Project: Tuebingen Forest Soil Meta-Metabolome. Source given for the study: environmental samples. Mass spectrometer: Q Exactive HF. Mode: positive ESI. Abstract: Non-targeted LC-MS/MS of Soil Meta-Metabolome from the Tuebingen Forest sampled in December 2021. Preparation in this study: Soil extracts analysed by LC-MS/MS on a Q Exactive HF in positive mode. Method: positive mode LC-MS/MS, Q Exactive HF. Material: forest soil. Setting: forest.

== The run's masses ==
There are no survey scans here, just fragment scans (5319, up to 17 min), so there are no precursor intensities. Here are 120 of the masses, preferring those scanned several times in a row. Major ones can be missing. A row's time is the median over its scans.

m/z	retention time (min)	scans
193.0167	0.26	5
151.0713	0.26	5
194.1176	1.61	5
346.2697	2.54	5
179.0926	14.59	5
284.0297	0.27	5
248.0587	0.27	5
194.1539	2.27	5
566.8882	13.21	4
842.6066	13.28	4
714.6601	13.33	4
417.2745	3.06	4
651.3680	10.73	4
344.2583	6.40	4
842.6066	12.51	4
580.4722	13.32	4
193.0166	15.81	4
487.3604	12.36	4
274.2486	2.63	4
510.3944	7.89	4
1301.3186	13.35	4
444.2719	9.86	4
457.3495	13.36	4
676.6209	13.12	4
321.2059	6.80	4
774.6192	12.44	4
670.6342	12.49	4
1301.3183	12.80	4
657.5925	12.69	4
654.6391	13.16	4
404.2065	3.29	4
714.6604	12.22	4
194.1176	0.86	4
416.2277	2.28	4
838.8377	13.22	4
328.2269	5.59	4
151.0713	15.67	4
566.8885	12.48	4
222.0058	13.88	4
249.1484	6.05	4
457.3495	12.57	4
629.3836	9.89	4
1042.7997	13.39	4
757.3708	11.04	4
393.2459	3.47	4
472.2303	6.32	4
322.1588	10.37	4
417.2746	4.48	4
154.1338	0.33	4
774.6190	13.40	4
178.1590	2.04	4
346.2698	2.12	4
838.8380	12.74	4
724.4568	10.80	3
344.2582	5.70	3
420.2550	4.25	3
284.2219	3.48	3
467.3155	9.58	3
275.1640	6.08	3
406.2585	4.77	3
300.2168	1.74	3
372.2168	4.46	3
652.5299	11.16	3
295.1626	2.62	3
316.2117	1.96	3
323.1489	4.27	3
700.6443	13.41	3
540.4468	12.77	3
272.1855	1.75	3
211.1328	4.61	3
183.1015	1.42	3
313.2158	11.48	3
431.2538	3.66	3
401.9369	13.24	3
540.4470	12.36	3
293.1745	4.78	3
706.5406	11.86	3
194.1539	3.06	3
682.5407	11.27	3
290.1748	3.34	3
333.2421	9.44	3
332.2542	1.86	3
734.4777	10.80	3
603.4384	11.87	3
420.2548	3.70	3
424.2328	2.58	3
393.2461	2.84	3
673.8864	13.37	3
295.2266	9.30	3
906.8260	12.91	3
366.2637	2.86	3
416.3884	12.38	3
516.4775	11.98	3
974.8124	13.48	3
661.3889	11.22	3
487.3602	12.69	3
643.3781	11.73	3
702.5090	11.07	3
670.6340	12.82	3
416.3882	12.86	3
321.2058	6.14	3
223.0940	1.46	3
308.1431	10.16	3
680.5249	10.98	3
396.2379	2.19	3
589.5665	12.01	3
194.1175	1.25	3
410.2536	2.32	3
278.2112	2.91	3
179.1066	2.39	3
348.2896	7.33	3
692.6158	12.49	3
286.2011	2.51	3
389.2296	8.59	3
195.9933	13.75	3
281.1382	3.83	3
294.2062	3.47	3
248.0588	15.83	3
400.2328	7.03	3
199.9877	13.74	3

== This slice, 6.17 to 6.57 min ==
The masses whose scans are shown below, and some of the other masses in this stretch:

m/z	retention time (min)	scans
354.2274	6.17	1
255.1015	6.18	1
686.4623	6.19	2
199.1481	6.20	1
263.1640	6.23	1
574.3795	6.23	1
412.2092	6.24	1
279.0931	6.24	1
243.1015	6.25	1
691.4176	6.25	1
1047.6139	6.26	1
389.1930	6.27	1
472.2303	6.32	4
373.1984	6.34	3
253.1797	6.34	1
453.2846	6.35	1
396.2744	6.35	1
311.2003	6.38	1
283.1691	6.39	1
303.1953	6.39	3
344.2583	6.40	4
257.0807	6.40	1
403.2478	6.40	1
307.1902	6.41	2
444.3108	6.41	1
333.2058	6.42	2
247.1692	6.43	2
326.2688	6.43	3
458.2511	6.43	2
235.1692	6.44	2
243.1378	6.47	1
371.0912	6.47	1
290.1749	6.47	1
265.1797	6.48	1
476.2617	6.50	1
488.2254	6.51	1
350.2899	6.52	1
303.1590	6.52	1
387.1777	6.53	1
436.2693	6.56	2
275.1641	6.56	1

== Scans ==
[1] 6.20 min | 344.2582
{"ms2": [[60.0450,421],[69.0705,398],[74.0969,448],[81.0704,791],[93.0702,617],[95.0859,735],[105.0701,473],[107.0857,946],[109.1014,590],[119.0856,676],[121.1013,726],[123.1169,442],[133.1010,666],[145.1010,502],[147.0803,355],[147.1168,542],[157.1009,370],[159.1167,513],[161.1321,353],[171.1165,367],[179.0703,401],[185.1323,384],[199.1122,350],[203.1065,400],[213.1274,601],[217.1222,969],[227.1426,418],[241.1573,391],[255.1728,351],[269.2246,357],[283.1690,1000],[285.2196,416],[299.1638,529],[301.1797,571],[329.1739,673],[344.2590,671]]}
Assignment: Assigned ions: 217.1222 C14H17O2+, 119.0856 C9H11+, 107.0857 C8H11+, 95.0859 C7H11+, 93.0702 C7H9+, 81.0704 C6H9+. Ion formula C22H34NO2+; adduct and structure open. (p = 0.99)

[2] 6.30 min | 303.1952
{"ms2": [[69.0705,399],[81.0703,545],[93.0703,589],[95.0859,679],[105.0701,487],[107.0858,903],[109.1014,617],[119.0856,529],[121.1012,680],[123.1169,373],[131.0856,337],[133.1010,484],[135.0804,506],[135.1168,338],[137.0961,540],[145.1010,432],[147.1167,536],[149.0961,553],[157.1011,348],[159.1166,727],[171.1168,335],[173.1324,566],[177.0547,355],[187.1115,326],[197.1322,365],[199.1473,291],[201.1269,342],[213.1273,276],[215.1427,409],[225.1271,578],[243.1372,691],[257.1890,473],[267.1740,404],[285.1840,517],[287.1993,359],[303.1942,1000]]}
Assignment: Ion formula C19H27O3+; adduct and structure open. (p = 1.00)

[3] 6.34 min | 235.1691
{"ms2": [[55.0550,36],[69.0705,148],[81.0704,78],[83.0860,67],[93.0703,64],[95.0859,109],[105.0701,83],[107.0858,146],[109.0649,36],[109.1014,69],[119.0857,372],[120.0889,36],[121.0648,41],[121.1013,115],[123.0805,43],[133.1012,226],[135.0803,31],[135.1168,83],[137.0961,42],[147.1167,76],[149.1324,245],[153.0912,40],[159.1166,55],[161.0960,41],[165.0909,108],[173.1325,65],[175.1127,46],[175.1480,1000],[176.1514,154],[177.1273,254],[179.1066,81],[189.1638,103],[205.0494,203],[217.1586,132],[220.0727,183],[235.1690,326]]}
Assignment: Peaks explained: 177.1273 C12H17O+, 175.1480 C13H19+, 149.1324 C11H17+, 119.0857 C9H11+. Ion formula C15H23O2+; adduct and structure open. (p = 1.00)

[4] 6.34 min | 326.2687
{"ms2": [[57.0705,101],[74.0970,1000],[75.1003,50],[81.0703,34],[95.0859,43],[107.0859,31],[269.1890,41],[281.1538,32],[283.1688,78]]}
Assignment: Ion formula C19H36NO3+; adduct and structure open. (p = 0.98)

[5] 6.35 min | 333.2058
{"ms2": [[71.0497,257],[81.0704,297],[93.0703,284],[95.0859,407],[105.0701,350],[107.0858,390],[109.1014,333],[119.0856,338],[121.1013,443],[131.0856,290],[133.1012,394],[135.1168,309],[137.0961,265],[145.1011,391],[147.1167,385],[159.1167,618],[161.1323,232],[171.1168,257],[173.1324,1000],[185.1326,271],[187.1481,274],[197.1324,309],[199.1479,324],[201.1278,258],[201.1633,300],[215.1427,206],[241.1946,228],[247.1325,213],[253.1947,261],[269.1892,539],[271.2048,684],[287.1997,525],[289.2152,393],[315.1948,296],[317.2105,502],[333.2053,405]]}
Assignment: Ion formula C20H29O4+; adduct and structure open. (p = 1.00)

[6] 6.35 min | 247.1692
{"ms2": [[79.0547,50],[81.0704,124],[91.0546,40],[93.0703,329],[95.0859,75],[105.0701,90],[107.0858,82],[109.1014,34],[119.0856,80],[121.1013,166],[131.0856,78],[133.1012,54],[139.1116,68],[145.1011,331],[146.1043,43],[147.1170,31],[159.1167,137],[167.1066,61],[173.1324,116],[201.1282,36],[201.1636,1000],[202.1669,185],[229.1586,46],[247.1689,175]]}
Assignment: C16H23O2+; most likely C16H22O2 as [M+H]+. No structure assigned. (p = 0.86)

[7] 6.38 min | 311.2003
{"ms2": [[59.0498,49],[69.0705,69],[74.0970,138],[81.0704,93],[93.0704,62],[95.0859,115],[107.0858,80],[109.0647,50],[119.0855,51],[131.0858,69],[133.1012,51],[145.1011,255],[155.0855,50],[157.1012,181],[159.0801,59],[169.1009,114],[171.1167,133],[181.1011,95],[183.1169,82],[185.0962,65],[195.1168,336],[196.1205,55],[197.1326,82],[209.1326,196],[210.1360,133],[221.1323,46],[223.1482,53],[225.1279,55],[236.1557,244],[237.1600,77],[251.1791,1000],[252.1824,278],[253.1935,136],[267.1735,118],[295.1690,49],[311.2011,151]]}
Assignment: Fragment formulas: 251.1791 C19H23+, 195.1168 C15H15+. Ion formula C21H27O2+; adduct and structure open. (p = 1.00).
Structure candidates, most likely first: Methyl 7,15-dihydroxydehydroabietate, COC(=O)C1(C)CCCC2(C)c3ccc(C(C)(C)O)cc3C(O)CC12 as [M+H-2H2O]+ (0.14) | COC(=O)C1(C)CCCC2(C)C1=CC(O)c1cc(C(C)C)ccc12 as [M+H-H2O]+ (0.14) | none of these (0.72)

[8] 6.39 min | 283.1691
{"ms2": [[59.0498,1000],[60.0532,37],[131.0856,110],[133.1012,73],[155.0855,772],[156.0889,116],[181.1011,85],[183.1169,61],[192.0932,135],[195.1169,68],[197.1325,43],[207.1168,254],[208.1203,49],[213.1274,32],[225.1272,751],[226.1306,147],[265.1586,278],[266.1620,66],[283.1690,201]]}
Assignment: Ion formula C19H23O2+; adduct and structure open. (p = 1.00)

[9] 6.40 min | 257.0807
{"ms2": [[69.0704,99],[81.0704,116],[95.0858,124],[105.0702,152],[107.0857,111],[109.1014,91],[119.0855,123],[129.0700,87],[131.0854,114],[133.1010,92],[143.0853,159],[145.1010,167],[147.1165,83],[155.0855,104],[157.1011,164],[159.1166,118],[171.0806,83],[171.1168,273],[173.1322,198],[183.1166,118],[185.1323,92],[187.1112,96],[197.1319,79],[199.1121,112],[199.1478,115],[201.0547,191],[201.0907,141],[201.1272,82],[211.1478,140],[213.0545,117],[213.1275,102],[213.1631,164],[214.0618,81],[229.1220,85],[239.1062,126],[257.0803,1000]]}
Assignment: Best ion formula, uncertain: C15H13O4+.

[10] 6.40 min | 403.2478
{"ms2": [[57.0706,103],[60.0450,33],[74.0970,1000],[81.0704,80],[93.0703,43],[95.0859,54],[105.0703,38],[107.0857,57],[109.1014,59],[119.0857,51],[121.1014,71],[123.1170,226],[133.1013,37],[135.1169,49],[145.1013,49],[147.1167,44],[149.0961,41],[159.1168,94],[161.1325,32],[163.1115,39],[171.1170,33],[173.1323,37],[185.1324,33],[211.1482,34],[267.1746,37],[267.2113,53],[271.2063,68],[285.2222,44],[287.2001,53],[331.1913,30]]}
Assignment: Peaks explained: 271.2063 C19H27O+, 81.0704 C6H9+, 57.0706 C4H9+. Ion formula C24H35O5+; adduct and structure open. Some main peaks are unassigned, so the spectrum may be mixed.

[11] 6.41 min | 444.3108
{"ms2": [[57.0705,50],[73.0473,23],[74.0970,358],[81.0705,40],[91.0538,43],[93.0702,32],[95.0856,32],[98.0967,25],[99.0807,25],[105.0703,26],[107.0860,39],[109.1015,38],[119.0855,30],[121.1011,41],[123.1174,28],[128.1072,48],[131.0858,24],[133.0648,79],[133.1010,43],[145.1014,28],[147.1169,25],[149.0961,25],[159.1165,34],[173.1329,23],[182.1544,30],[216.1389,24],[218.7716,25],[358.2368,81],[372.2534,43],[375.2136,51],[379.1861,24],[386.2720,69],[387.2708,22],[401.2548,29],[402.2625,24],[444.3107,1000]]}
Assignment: Assigned ions: 133.0648 C9H9O+, 74.0970 C4H12N+. Best ion formula, uncertain: C27H42NO4+. (p = 0.80).
Structure candidates for C27H38O4 [M+NH4]+, most likely first: 1-hydroxy-25,27-didehydrovitamin D3 26,23-lactone, C=C1CC(CC(C)C2CCC3C(=CC=C4CC(O)CC(O)C4=C)CCCC32C)OC1=O (0.14) | C=C1CC(CC(C)C2CCC3C(=CC=C4CC(O)C(=C)C(O)C4)CCCC32C)OC1=O (0.13) | C=C1C(=CC=C2CCCC3(C)C2CCC3C(C)CC2C=C(C)C(=O)O2)CC(O)CC1O (0.10) | C=C1C(=CC=C2CCCC3(C)C2CCC3C(C)CC2OC(=O)CC2=C)CC(O)CC1O (0.05) | none of these (0.58)

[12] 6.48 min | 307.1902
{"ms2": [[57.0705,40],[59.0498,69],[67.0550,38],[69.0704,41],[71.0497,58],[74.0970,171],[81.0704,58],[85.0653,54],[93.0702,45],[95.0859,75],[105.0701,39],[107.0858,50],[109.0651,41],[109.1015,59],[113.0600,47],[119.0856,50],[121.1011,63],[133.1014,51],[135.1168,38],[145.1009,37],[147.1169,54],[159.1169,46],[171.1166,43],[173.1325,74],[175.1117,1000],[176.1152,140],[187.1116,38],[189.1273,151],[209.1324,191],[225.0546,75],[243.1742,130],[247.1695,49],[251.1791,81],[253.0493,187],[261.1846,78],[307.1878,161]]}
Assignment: Ion formula C18H27O4+; adduct and structure open. (p = 0.99)

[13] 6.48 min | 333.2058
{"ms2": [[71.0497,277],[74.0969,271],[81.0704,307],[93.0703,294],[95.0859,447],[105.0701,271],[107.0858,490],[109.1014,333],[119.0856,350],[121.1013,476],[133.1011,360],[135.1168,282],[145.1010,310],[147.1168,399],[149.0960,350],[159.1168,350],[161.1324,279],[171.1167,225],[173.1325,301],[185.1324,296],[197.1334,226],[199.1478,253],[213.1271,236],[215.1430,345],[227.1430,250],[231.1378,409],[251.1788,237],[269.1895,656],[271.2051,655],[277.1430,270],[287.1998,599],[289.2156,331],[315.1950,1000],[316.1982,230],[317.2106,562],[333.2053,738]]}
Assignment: Ion formula C20H29O4+; adduct and structure open. (p = 1.00)

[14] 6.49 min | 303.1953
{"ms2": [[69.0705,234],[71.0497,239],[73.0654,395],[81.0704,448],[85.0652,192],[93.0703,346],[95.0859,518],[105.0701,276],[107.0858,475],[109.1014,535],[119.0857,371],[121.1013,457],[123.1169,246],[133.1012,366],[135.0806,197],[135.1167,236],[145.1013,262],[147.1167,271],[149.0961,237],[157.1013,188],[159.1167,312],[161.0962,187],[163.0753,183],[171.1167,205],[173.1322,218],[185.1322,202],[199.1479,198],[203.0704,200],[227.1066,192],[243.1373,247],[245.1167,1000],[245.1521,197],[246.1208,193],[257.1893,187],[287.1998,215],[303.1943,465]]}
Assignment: Ion formula C19H27O3+; adduct and structure open. (p = 1.00)

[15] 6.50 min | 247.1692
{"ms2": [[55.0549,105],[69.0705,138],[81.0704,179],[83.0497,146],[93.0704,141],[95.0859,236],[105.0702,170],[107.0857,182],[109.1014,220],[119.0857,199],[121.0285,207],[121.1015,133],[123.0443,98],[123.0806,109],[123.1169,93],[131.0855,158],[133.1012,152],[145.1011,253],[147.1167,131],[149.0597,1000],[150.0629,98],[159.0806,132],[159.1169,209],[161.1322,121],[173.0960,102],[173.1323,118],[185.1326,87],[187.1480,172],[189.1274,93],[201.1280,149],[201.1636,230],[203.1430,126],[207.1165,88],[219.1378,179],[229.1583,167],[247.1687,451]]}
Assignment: Ion formula C16H23O2+; adduct and structure open. (p = 1.00)

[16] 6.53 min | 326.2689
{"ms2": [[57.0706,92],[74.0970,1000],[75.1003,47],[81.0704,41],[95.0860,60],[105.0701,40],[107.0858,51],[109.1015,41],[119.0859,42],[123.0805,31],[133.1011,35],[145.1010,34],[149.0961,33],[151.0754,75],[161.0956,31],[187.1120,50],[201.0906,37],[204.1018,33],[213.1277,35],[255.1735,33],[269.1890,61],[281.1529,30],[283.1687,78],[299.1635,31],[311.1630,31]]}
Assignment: Assigned product ions: 151.0754 C9H11O2+, 119.0859 C9H11+, 107.0858 C8H11+, 95.0860 C7H11+, 74.0970 C4H12N+, 57.0706 C4H9+. Ion formula C19H36NO3+; adduct and structure open. (p = 0.98)

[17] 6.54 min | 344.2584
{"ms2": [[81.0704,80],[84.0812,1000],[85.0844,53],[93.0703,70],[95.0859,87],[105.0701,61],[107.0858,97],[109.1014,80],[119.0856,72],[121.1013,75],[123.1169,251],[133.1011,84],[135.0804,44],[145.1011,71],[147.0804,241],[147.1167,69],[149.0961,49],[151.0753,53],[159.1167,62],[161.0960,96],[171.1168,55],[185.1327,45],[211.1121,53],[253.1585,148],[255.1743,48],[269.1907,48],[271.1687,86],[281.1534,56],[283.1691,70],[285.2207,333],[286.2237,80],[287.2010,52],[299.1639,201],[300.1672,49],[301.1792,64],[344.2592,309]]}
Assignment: Peaks explained: 147.0804 C10H11O+, 107.0858 C8H11+, 84.0812 C5H10N+. Best ion formula, uncertain: C22H34NO2+. (p = 0.84).
Structure candidates for C22H33NO2 [M+H]+, most likely first: Atisine, C=C1C2CCC3(CCC4C5(C)CCCC4(C4OCCN4C5)C3C2)C1O (0.10) | N-Methylgitingensine, CNC1CCC2(C)C(=CCC3C2CCC24C(=O)OC(C)C2CCC34)C1 (0.05) | CC1OC(=O)C2=CC3CCCCC3C(C=CC3CCCC(C)N3C)C21 (0.03) | none of these (0.82)

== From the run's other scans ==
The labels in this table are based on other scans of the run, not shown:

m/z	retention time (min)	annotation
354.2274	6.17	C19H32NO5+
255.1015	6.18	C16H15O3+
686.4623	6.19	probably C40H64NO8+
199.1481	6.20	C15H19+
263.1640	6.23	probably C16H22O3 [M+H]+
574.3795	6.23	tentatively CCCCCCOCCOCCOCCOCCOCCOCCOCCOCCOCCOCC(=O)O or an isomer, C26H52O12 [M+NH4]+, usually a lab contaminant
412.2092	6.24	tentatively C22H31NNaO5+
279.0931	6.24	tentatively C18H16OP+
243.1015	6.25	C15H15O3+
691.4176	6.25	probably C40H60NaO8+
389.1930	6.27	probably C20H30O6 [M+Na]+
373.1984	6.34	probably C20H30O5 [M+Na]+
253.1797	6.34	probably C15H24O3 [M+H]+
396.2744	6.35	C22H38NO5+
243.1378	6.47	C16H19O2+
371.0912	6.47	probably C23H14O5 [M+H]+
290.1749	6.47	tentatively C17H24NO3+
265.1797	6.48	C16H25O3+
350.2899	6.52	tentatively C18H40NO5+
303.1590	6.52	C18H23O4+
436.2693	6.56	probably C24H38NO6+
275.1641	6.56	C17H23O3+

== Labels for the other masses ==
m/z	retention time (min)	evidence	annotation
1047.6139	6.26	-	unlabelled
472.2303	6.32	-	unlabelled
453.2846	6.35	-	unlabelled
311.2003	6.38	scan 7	C21H27O2+
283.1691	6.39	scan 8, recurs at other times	C19H23O2+ (perhaps background, or a peak's tail)
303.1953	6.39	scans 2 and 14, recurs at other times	C19H27O3+ (perhaps background, or a peak's tail)
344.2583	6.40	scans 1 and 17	C22H34NO2+
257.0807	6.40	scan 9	tentatively C15H13O4+
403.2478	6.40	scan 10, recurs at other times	probably C24H35O5+ (the spectrum may be mixed) (perhaps background, or a peak's tail)
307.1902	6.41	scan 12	C18H27O4+
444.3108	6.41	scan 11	tentatively C27H42NO4+
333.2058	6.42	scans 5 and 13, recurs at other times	C20H29O4+ (perhaps background, or a peak's tail)
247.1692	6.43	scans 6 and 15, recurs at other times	probably C16H22O2 [M+H]+ (perhaps background, or a peak's tail)
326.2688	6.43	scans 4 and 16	C19H36NO3+
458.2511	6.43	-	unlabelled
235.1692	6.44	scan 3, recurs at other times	C15H23O2+ (perhaps background, or a peak's tail)
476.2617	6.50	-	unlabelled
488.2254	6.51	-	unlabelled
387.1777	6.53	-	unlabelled